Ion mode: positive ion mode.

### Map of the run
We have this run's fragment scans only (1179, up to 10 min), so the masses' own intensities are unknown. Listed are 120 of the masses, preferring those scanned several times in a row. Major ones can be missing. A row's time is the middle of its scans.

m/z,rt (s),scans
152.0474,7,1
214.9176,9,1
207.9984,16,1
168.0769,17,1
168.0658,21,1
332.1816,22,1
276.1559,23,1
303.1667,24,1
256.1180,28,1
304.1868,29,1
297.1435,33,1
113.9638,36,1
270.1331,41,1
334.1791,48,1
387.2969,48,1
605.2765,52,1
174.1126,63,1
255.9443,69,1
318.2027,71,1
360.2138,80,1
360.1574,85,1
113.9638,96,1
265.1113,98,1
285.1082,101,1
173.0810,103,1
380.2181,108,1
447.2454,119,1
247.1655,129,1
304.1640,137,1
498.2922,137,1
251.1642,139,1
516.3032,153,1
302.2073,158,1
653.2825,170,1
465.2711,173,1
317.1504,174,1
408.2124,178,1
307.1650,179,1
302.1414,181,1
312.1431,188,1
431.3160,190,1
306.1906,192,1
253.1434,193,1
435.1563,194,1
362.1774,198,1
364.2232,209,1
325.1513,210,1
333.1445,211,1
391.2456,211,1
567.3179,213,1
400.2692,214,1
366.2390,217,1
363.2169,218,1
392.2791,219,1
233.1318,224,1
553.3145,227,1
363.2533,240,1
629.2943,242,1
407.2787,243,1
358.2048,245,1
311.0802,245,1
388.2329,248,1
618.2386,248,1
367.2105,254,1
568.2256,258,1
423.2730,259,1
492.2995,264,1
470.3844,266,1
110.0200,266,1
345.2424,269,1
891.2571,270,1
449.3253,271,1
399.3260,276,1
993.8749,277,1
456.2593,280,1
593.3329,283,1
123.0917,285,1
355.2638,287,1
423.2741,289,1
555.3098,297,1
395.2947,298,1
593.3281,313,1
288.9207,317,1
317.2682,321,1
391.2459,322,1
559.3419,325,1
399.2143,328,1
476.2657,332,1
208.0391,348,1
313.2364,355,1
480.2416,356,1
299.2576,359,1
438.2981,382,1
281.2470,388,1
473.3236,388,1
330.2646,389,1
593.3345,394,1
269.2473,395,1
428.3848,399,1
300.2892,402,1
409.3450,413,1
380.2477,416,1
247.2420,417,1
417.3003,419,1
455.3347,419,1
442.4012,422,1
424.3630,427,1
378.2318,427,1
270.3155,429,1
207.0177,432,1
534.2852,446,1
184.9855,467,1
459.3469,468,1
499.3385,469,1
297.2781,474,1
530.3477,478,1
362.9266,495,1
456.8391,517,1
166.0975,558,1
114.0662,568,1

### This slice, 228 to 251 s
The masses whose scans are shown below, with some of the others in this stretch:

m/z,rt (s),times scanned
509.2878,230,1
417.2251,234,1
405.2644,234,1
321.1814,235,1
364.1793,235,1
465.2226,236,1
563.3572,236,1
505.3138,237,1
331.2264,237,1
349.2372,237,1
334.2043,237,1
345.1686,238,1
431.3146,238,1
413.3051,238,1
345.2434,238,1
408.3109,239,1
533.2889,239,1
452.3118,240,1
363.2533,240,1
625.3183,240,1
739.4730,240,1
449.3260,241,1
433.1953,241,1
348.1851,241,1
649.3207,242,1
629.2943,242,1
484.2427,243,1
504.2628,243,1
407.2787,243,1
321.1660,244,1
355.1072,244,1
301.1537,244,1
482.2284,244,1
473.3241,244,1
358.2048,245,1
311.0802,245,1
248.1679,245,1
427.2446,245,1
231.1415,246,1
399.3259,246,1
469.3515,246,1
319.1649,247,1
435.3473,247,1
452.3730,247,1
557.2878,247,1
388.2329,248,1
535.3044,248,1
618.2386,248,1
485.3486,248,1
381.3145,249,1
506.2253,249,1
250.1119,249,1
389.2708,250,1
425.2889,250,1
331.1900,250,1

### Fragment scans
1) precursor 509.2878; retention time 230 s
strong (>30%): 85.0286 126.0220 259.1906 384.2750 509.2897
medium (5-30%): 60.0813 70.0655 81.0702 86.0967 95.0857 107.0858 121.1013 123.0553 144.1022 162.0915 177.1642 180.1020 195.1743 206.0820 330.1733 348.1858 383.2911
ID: C23H45N2O8S+; most likely C23H44N2O8S as [M+H]+. No structure assigned. Estimated probability 0.95. Likely class: Fatty Acyls.
Ranked candidates for C23H44N2O8S [M+H]+: C[N+](C)(C)CC(CC(=O)[O-])OC(=O)CCCCCCCCCCCCC(=O)NCCS(=O)(=O)O (in silico) (22%); not listed (78%)
Peak assignments: 509.2897: precursor; 384.2750: C21H38NO5+; 383.2911: C21H39N2O4+; 348.1858: C16H30NO5S+; 330.1733: C16H28NO4S+; 259.1906: C14H27O4+; 206.0820: C11H12NO3+; 195.1743: C13H23O+; 180.1020: C10H14NO2+; 177.1642: C13H21+; 162.0915: C10H12NO+; 144.1022: C7H14NO2+; 126.0220: C2H8NO3S+; 123.0553: C6H7N2O+; 121.1013: C9H13+; 107.0858: C8H11+; 95.0857: C7H11+; 86.0967: C5H12N+; 85.0286: C4H5O2+; 81.0702: C6H9+; 70.0655: C4H8N+; 60.0813: C3H10N+

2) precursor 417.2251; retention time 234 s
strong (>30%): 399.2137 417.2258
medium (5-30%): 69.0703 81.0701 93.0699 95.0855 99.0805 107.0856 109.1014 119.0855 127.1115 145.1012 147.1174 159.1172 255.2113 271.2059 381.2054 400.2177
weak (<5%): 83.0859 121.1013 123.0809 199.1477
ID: C22H34NaO6+; most likely C22H34O6 as [M+Na]+. No structure assigned. Estimated probability 0.92.
Peak assignments: 417.2258: precursor; 399.2137: C22H32NaO5+ (H2O lost); 271.2059: C19H27O+; 255.2113: C19H27+; 199.1477: C15H19+; 159.1172: C12H15+; 147.1174: C11H15+; 145.1012: C11H13+; 127.1115: C8H15O+; 123.0809: C8H11O+; 121.1013: C9H13+; 119.0855: C9H11+; 109.1014: C8H13+; 107.0856: C8H11+; 99.0805: C6H11O+; 95.0855: C7H11+; 93.0699: C7H9+; 83.0859: C6H11+; 81.0701: C6H9+; 69.0703: C5H9+

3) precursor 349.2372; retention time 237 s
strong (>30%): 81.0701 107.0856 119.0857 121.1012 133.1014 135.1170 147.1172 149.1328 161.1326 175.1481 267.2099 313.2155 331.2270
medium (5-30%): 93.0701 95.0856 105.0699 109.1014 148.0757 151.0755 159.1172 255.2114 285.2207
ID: Ion formula C21H33O4+; adduct and structure open. Estimated probability 1.00.
Peak assignments: 331.2270: C21H31O3+ (H2O lost); 313.2155: C21H29O2+ (2 H2O lost); 285.2207: C20H29O+ (CH2O2 + H2O lost); 267.2099: C20H27+; 255.2114: C19H27+ (C2H6O4 lost); 175.1481: C13H19+; 161.1326: C12H17+; 159.1172: C12H15+; 151.0755: C9H11O2+; 149.1328: C11H17+; 147.1172: C11H15+; 135.1170: C10H15+; 133.1014: C10H13+; 121.1012: C9H13+; 119.0857: C9H11+; 109.1014: C8H13+; 107.0856: C8H11+; 105.0699: C8H9+; 95.0856: C7H11+; 93.0701: C7H9+; 81.0701: C6H9+

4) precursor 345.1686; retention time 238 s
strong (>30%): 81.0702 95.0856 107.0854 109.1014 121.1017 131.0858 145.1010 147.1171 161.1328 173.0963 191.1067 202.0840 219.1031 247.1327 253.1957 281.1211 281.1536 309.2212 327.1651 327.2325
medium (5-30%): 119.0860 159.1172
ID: Ion formula C20H25O5+; adduct and structure open. Estimated probability 0.99.
Peak assignments: 281.1536: C19H21O2+ (CH2O2 + H2O lost); 247.1327: C15H19O3+ (C5H6O2 lost); 191.1067: C12H15O2+; 173.0963: C12H13O+; 161.1328: C12H17+; 159.1172: C12H15+; 147.1171: C11H15+; 145.1010: C11H13+; 131.0858: C10H11+; 121.1017: C9H13+; 119.0860: C9H11+; 109.1014: C8H13+; 107.0854: C8H11+; 95.0856: C7H11+; 81.0702: C6H9+

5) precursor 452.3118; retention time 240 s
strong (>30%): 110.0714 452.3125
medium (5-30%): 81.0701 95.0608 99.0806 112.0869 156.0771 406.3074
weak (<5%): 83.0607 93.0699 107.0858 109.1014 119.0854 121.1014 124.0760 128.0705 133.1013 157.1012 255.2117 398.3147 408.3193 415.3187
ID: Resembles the [M+H-H2O]+ spectrum of His-CA (CC(CCC(=O)NC(Cc1c[nH]cn1)C(=O)O)C1CCC2C3C(O)CC4CC(O)CCC4(C)C3CC(O)C12C, m/z 528.3432); the precursor differs by -C6H4. That gives C24H42N3O5+. The link is tentative.
Peak assignments: 452.3125: precursor; 157.1012: C12H13+; 156.0771: C6H10N3O2+; 133.1013: C10H13+; 121.1014: C9H13+; 119.0854: C9H11+; 112.0869: C5H10N3+; 110.0714: C5H8N3+; 109.1014: C8H13+; 107.0858: C8H11+; 95.0608: C5H7N2+; 93.0699: C7H9+; 83.0607: C4H7N2+; 81.0701: C6H9+

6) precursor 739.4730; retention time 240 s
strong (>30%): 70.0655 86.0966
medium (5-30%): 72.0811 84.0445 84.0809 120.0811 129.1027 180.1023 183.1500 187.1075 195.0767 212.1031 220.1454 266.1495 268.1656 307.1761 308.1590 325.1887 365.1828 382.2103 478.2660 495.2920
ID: C35H63N8O9+; most likely C35H62N8O9 as [M+H]+. No structure assigned. Estimated probability 0.97. Likely class: Carboxylic acids and derivatives.
Peak assignments: 495.2920: C23H39N6O6+; 478.2660: C23H36N5O6+; 268.1656: C13H22N3O3+; 266.1495: C13H20N3O3+; 220.1454: C12H18N3O+; 212.1031: C9H14N3O3+; 195.0767: C9H11N2O3+; 187.1075: C8H15N2O3+; 183.1500: C10H19N2O+; 180.1023: C10H14NO2+; 129.1027: C6H13N2O+; 120.0811: C8H10N+; 86.0966: C5H12N+; 84.0809: C5H10N+; 84.0445: C4H6NO+; 72.0811: C4H10N+; 70.0655: C4H8N+

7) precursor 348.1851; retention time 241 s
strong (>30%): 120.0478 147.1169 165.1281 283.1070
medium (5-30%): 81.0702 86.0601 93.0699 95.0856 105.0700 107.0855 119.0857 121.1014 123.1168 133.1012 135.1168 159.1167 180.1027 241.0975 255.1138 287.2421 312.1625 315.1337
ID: Ranked ion formulas (unconfirmed): C16H30NO5S+ 0.15. By mass alone: 165.1281 C11H17O+, 159.1167 C12H15+, 147.1169 C11H15+, 135.1168 C10H15+, 133.1012 C10H13+, 123.1168 C9H15+, 121.1014 C9H13+, 119.0857 C9H11+, 107.0855 C8H11+, 105.0700 C8H9+, 95.0856 C7H11+, 93.0699 C7H9+, 86.0601 C4H8NO+, 81.0702 C6H9+.

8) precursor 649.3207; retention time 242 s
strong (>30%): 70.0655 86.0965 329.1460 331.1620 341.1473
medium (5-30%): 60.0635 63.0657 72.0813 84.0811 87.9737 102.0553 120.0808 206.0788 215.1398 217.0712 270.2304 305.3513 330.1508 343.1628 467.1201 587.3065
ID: Tentative composition C33H46N4NaO8+. This ion alone may not settle the call. Estimated probability 0.64.
Peak assignments: 467.1201: C20H20N4NaO8+; 206.0788: C9H13NNaO3+; 120.0808: C8H10N+; 102.0553: C4H8NO2+; 86.0965: C5H12N+; 84.0811: C5H10N+; 72.0813: C4H10N+; 70.0655: C4H8N+

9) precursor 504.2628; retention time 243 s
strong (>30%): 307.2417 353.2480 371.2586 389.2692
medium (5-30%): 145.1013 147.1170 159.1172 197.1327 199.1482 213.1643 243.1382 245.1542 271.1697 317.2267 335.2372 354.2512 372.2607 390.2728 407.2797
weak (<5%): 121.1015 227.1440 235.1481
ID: C24H42NO8S+; most likely C24H38O8S as [M+NH4]+. No structure assigned.

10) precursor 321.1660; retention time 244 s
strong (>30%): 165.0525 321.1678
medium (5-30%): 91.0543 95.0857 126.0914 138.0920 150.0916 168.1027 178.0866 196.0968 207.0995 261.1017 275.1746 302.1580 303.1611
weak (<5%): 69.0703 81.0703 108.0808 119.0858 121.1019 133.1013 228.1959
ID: Tentative composition C16H26NaO5+. A better scan would help confirm this.

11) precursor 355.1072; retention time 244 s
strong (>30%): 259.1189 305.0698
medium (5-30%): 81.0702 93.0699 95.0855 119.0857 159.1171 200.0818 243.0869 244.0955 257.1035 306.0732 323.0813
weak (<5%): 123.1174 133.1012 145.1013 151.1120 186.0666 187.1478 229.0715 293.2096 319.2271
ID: C14H19N4O5S+; most likely C14H18N4O5S as [M+H]+. No structure assigned. Estimated probability 0.82.
Peak assignments: 323.0813: C13H15N4O4S+ (CH4O lost); 305.0698: C13H13N4O3S+; 259.1189: C13H15N4O2+ (CH4O3S lost); 257.1035: C13H13N4O2+; 244.0955: C12H12N4O2+•; 243.0869: C12H11N4O2+; 200.0818: C11H10N3O+; 159.1171: C12H15+; 119.0857: C9H11+; 95.0855: C7H11+; 93.0699: C7H9+; 81.0702: C6H9+

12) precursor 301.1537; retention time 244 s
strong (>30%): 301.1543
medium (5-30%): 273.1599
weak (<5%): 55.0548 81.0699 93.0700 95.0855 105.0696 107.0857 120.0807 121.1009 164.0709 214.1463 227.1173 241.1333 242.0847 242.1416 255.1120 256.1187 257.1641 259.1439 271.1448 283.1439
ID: Tentative composition C17H21N2O3+. This ion alone may not settle the call. Estimated probability 0.60.
Peak assignments: 301.1543: precursor; 283.1439: C17H19N2O2+ (H2O lost); 273.1599: C16H21N2O2+ (CO lost); 271.1448: C16H19N2O2+ (CH2O lost); 259.1439: C15H19N2O2+ (C2H2O lost); 257.1641: C16H21N2O+ (CO2 lost); 255.1120: C15H15N2O2+ (C2H6O lost); 242.1416: C15H18N2O+•; 241.1333: C15H17N2O+ (C2H4O2 lost); 227.1173: C14H15N2O+ (C3H6O2 lost); 214.1463: C14H18N2+•; 164.0709: C9H10NO2+; 121.1009: C9H13+; 120.0807: C8H10N+; 107.0857: C8H11+; 105.0696: C8H9+; 95.0855: C7H11+; 93.0700: C7H9+; 81.0699: C6H9+; 55.0548: C4H7+

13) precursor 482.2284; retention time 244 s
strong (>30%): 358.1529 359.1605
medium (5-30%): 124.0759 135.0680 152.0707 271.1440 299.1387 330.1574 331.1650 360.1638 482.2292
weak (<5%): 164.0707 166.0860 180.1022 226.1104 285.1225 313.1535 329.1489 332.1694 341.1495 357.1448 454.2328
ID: C26H32N3O6+; most likely C26H31N3O6 as [M+H]+. No structure assigned. Estimated probability 0.79. Likely class: Tetrapyrroles and derivatives.
Peak assignments: 482.2292: precursor; 454.2328: C25H32N3O5+ (CO lost); 359.1605: C19H23N2O5+; 358.1529: C19H22N2O5+•; 331.1650: C18H23N2O4+; 330.1574: C18H22N2O4+•; 299.1387: C17H19N2O3+; 271.1440: C16H19N2O2+; 180.1022: C10H14NO2+; 152.0707: C8H10NO2+; 124.0759: C7H10NO+

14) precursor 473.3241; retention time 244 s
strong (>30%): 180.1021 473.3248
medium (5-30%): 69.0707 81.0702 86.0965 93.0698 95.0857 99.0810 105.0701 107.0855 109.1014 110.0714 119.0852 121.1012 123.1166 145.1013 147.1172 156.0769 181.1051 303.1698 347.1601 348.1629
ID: By mass alone: 156.0769 C6H10N3O2+, 147.1172 C11H15+, 145.1013 C11H13+, 123.1166 C9H15+, 121.1012 C9H13+, 119.0852 C9H11+, 110.0714 C5H8N3+, 109.1014 C8H13+, 107.0855 C8H11+, 105.0701 C8H9+, 99.0810 C6H11O+, 95.0857 C7H11+, 93.0698 C7H9+, 86.0965 C5H12N+, 81.0702 C6H9+, 69.0707 C5H9+. Commonly read as 110.0714 (histidine immonium), 86.0965 (leucine or isoleucine immonium), though other structures fit.

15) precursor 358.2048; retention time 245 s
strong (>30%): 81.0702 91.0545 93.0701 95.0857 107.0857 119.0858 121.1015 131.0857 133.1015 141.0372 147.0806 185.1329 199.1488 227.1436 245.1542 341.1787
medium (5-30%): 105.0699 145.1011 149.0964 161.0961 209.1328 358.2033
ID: Ranked ion formulas (unconfirmed): C18H32NO4S+ 0.70; C21H29ClN3+ 0.30. If C18H32NO4S+: assigned ions: 341.1787 C18H29O4S+, 245.1542 C16H21O2+, 227.1436 C16H19O+, 209.1328 C16H17+, 199.1488 C15H19+, 185.1329 C14H17+, 161.0961 C11H13O+, 149.0964 C10H13O+, 147.0806 C10H11O+, 145.1011 C11H13+, 141.0372 C7H9OS+, 133.1015 C10H13+, 131.0857 C10H11+, 121.1015 C9H13+, 119.0858 C9H11+, 107.0857 C8H11+, 105.0699 C8H9+, 95.0857 C7H11+, 93.0701 C7H9+, 91.0545 C7H7+, 81.0702 C6H9+. Precursor loses NH3 to 341.1787.

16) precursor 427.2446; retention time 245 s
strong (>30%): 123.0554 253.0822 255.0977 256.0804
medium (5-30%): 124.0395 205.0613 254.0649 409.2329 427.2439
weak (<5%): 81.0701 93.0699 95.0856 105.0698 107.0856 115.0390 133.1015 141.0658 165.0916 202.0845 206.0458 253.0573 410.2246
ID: Ranked ion formulas (unconfirmed): C21H35N2O7+ 0.72. Top candidate: [M+H]+ of C21H34N2O7. If C21H35N2O7+: peaks explained: 409.2329 C21H33N2O6+, 255.0977 C11H15N2O5+, 254.0649 C11H12NO6+, 253.0822 C11H13N2O5+, 205.0613 C10H9N2O3+, 124.0395 C6H6NO2+, 123.0554 C6H7N2O+, 95.0856 C7H11+. Precursor loses H2O to 409.2329.

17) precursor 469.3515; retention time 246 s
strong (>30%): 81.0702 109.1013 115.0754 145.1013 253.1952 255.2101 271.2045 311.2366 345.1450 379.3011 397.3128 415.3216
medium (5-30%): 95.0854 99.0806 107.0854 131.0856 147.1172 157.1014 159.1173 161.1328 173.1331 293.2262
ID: C27H49O6+; most likely C27H48O6 as [M+H]+. No structure assigned. Estimated probability 0.92. Likely class: Steroids and steroid derivatives.
Peak assignments: 415.3216: C27H43O3+ (3 H2O lost); 379.3011: C27H39O+; 255.2101: C19H27+; 253.1952: C19H25+; 173.1331: C13H17+; 161.1328: C12H17+; 159.1173: C12H15+; 157.1014: C12H13+; 147.1172: C11H15+; 145.1013: C11H13+; 131.0856: C10H11+; 115.0754: C6H11O2+; 109.1013: C8H13+; 107.0854: C8H11+; 99.0806: C6H11O+; 95.0854: C7H11+; 81.0702: C6H9+

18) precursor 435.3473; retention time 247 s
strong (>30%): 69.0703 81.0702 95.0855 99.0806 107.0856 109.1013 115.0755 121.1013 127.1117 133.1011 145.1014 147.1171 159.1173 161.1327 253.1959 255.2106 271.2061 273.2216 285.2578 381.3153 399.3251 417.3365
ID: Level 3: related to the [M+H]+ ion of 24-oxocholesterol (LMST01010133), CC(C)C(=O)CCC(C)C1CCC2C3CC=C4CC(O)CCC4(C)C3CCC12C, with +H2O2 (+34.0055 Da). Formula C27H46O4, [M+H]+. The link is tentative.
Peak assignments: 417.3365: C27H45O3+ (H2O lost); 399.3251: C27H43O2+ (2 H2O lost); 273.2216: C19H29O+; 161.1327: C12H17+; 159.1173: C12H15+; 147.1171: C11H15+; 145.1014: C11H13+; 133.1011: C10H13+; 127.1117: C8H15O+; 121.1013: C9H13+; 115.0755: C6H11O2+; 109.1013: C8H13+; 107.0856: C8H11+; 95.0855: C7H11+; 81.0702: C6H9+; 69.0703: C5H9+

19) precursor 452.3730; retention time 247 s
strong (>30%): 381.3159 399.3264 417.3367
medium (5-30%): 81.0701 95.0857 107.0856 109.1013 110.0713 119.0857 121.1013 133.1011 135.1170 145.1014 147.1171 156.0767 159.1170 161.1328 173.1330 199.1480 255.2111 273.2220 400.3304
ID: Elutes with scan 18, and the two masses fit one molecule, C27H46O4, as [M+H]+ there and [M+NH4]+ here. So this ion is probably C27H50NO4+.
Ranked candidates for C27H46O4 [M+NH4]+: 3alpha,7alpha,12alpha-trihydroxy-5beta-cholestan-26-al, CC(C=O)CCCC(C)C1CCC2C3C(O)CC4CC(O)CCC4(C)C3CC(O)C12C (12%); 5-Cholestene-3beta,7alpha,12alpha,25-tetrol, CC(CCCC(C)(C)O)C1CCC2C3C(O)C=C4CC(O)CCC4(C)C3CC(O)C12C (4%); CC(CCC(O)C(C)(C)O)C1CCC2C3C(O)CC4CC(=O)CCC4(C)C3CCC12C (3%); not listed (81%)
Peak assignments: 417.3367: C27H45O3+ (H2O + NH3 lost); 399.3264: C27H43O2+ (2 H2O + NH3 lost); 381.3159: C27H41O+; 199.1480: C15H19+; 173.1330: C13H17+; 161.1328: C12H17+; 159.1170: C12H15+; 147.1171: C11H15+; 145.1014: C11H13+; 135.1170: C10H15+; 133.1011: C10H13+; 121.1013: C9H13+; 119.0857: C9H11+; 109.1013: C8H13+; 107.0856: C8H11+; 95.0857: C7H11+; 81.0701: C6H9+

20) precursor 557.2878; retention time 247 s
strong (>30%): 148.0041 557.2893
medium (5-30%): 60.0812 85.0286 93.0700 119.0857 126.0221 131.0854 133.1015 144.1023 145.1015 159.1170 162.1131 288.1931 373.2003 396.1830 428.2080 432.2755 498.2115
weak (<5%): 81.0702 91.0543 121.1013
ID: C25H46N2NaO8S+; most likely C25H46N2O8S as [M+Na]+. No structure assigned. This ion alone may not settle the call. Estimated probability 0.77.
Peak assignments: 557.2893: precursor; 498.2115: C22H37NNaO8S+ (C3H9N lost); 432.2755: C20H43NNaO5S+; 428.2080: C19H35NNaO6S+; 396.1830: C18H31NNaO5S+; 288.1931: C16H27NNaO2+; 162.1131: C7H16NO3+; 159.1170: C12H15+; 145.1015: C11H13+; 144.1023: C7H14NO2+; 133.1015: C10H13+; 131.0854: C10H11+; 126.0221: C2H8NO3S+; 121.1013: C9H13+; 119.0857: C9H11+; 93.0700: C7H9+; 91.0543: C7H7+; 85.0286: C4H5O2+; 81.0702: C6H9+; 60.0812: C3H10N+

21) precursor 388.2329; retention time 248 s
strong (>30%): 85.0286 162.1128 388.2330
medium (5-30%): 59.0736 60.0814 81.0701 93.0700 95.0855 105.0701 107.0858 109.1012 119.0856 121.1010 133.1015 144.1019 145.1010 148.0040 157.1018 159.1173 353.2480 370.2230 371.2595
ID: Tentatively the lipid CAR 12:2;O3 (C19H33NO7, [M+H]+). Estimated probability 0.50.
Peak assignments: 388.2330: precursor; 370.2230: C19H32NO6+ (H2O lost); 162.1128: C7H16NO3+; 159.1173: C12H15+; 157.1018: C12H13+; 145.1010: C11H13+; 144.1019: C7H14NO2+; 133.1015: C10H13+; 121.1010: C9H13+; 119.0856: C9H11+; 109.1012: C8H13+; 107.0858: C8H11+; 105.0701: C8H9+; 95.0855: C7H11+; 93.0700: C7H9+; 85.0286: C4H5O2+; 81.0701: C6H9+; 60.0814: C3H10N+

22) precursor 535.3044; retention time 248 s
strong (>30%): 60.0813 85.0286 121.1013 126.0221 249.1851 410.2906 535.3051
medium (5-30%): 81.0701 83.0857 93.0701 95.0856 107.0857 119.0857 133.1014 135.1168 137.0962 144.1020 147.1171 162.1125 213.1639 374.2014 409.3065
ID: Appears at about the same time as scan 20, and the two masses fit one molecule, C25H46N2O8S, as [M+Na]+ there and [M+H]+ here. That would make the ion C25H47N2O8S+.
Ranked candidates for C25H46N2O8S [M+H]+: C[N+](C)(C)CC(CC(=O)[O-])OC(=O)CCCCCCCC=CCCCCCC(=O)NCCS(=O)(=O)O (in silico) (18%); not listed (82%)
Peak assignments: 535.3051: precursor; 410.2906: C23H40NO5+; 409.3065: C23H41N2O4+; 374.2014: C18H32NO5S+; 249.1851: C16H25O2+; 213.1639: C16H21+; 162.1125: C7H16NO3+; 147.1171: C11H15+; 144.1020: C7H14NO2+; 137.0962: C9H13O+; 135.1168: C10H15+; 133.1014: C10H13+; 126.0221: C2H8NO3S+; 121.1013: C9H13+; 119.0857: C9H11+; 107.0857: C8H11+; 95.0856: C7H11+; 93.0701: C7H9+; 85.0286: C4H5O2+; 83.0857: C6H11+; 81.0701: C6H9+; 60.0813: C3H10N+

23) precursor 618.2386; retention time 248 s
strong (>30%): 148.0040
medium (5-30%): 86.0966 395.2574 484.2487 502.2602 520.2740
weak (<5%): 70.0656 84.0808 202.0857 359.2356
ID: [M+Na]+ of C26H45NO10S2; a weak lead is 3-Sulfocholyltaurine, CC(CCC(=O)NCCS(=O)(=O)O)C1CCC2C3C(O)CC4CC(OS(=O)(=O)O)CCC4(C)C3CC(O)C12C or something close to it. Estimated probability 0.51. Likely class: Steroids and steroid derivatives.
Ranked candidates for C26H45NO10S2 [M+Na]+: 3-Sulfocholyltaurine, CC(CCC(=O)NCCS(=O)(=O)O)C1CCC2C3C(O)CC4CC(OS(=O)(=O)O)CCC4(C)C3CC(O)C12C (14%); CC(CCC(=O)NCCS(=O)(=O)O)C1CCC2C3C(OS(=O)(=O)O)CC4CC(O)CCC4(C)C3CC(O)C12C (9%); CC(CCC(=O)NCCS(=O)(=O)O)C1CCC2C3C(OS(=O)(=O)O)C(O)C4CC(O)CCC4(C)C3CCC12C (7%); not listed (70%)
Peak assignments: 86.0966: C5H12N+

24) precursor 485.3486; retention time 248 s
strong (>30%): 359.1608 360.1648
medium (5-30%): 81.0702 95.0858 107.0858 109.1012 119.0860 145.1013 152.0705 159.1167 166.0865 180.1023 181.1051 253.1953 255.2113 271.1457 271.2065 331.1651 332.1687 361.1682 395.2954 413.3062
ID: By mass alone: 159.1167 C12H15+, 145.1013 C11H13+, 119.0860 C9H11+, 109.1012 C8H13+, 107.0858 C8H11+, 95.0858 C7H11+, 81.0702 C6H9+.

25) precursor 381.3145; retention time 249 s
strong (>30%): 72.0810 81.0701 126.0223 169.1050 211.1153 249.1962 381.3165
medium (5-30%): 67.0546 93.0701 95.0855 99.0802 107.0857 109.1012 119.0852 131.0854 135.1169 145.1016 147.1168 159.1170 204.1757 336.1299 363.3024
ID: Tentative composition C27H41O+. May be an in-source fragment.

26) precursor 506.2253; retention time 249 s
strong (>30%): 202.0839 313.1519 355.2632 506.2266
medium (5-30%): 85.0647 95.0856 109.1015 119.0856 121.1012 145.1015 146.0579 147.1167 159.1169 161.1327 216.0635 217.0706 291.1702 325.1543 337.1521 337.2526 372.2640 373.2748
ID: C26H33N3NaO6+; most likely C26H33N3O6 as [M+Na]+. No structure assigned. Estimated probability 0.73.
Peak assignments: 506.2266: precursor; 337.2526: C24H33O+; 337.1521: C18H22N2NaO3+; 313.1519: C16H22N2NaO3+; 291.1702: C16H23N2O3+; 217.0706: C9H13O6+; 216.0635: C10H11NNaO3+; 202.0839: C10H13NNaO2+; 161.1327: C12H17+; 159.1169: C12H15+; 147.1167: C11H15+; 146.0579: C7H9NNaO+; 145.1015: C11H13+; 121.1012: C9H13+; 119.0856: C9H11+; 109.1015: C8H13+; 95.0856: C7H11+; 85.0647: C5H9O+

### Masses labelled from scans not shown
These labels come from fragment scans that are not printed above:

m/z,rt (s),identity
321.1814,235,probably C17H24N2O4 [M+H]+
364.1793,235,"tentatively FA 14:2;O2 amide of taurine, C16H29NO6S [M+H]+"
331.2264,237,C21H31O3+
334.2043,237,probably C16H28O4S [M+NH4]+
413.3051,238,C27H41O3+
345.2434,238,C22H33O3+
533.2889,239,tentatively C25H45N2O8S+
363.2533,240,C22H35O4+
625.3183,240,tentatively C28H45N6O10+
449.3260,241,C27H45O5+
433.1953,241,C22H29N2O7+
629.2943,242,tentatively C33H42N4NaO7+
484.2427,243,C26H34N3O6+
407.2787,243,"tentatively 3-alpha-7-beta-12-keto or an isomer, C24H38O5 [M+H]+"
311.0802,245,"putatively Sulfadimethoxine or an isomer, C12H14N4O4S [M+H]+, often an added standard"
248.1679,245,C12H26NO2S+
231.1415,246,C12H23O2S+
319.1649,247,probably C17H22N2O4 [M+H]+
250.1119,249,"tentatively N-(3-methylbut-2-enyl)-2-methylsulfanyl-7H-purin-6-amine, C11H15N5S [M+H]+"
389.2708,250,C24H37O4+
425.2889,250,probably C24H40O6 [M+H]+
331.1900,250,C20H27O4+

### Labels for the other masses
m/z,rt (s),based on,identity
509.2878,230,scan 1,probably C23H44N2O8S [M+H]+
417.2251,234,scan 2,probably C22H34O6 [M+Na]+
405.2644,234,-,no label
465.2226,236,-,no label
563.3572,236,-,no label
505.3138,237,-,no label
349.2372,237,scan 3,C21H33O4+
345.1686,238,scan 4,C20H25O5+
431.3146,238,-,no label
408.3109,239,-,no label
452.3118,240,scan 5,C24H42N3O5+
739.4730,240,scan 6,probably C35H62N8O9 [M+H]+
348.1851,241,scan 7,no label
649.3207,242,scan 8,tentatively C33H46N4NaO8+
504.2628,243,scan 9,probably C24H38O8S [M+NH4]+
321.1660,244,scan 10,tentatively C16H26NaO5+
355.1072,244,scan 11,probably C14H18N4O5S [M+H]+
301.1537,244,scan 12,tentatively C17H21N2O3+
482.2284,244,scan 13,probably C26H31N3O6 [M+H]+
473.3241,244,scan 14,no label
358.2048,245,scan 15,no label
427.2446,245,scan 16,no label
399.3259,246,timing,probably [M+H-2H2O]+ of the molecule that gives 435.3473 (C27H46O4)
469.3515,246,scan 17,probably C27H48O6 [M+H]+
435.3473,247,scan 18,probably C27H46O4 [M+H]+
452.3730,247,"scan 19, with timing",probably [M+NH4]+ of the molecule that gives 435.3473 (C27H46O4)
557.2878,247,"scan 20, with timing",probably [M+Na]+ of the molecule that gives 535.3044 (C25H46N2O8S)
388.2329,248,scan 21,"tentatively CAR 12:2;O3, C19H33NO7 [M+H]+"
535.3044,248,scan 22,probably C25H46N2O8S [M+H]+
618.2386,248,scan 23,"tentatively 3-Sulfocholyltaurine or an isomer, C26H45NO10S2 [M+Na]+"
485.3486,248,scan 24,no label
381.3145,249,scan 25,tentatively C27H41O+
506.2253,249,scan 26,probably C26H33N3O6 [M+Na]+

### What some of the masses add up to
- At 247 s, 3 masses probably come from one molecule, C27H46O4: 435.3473 [M+H]+, 452.3730 [M+NH4]+ and 399.3259 [M+H-2H2O]+.
- At 248 s, 2 masses probably come from one molecule, C25H46N2O8S: 535.3044 [M+H]+ and 557.2878 [M+Na]+.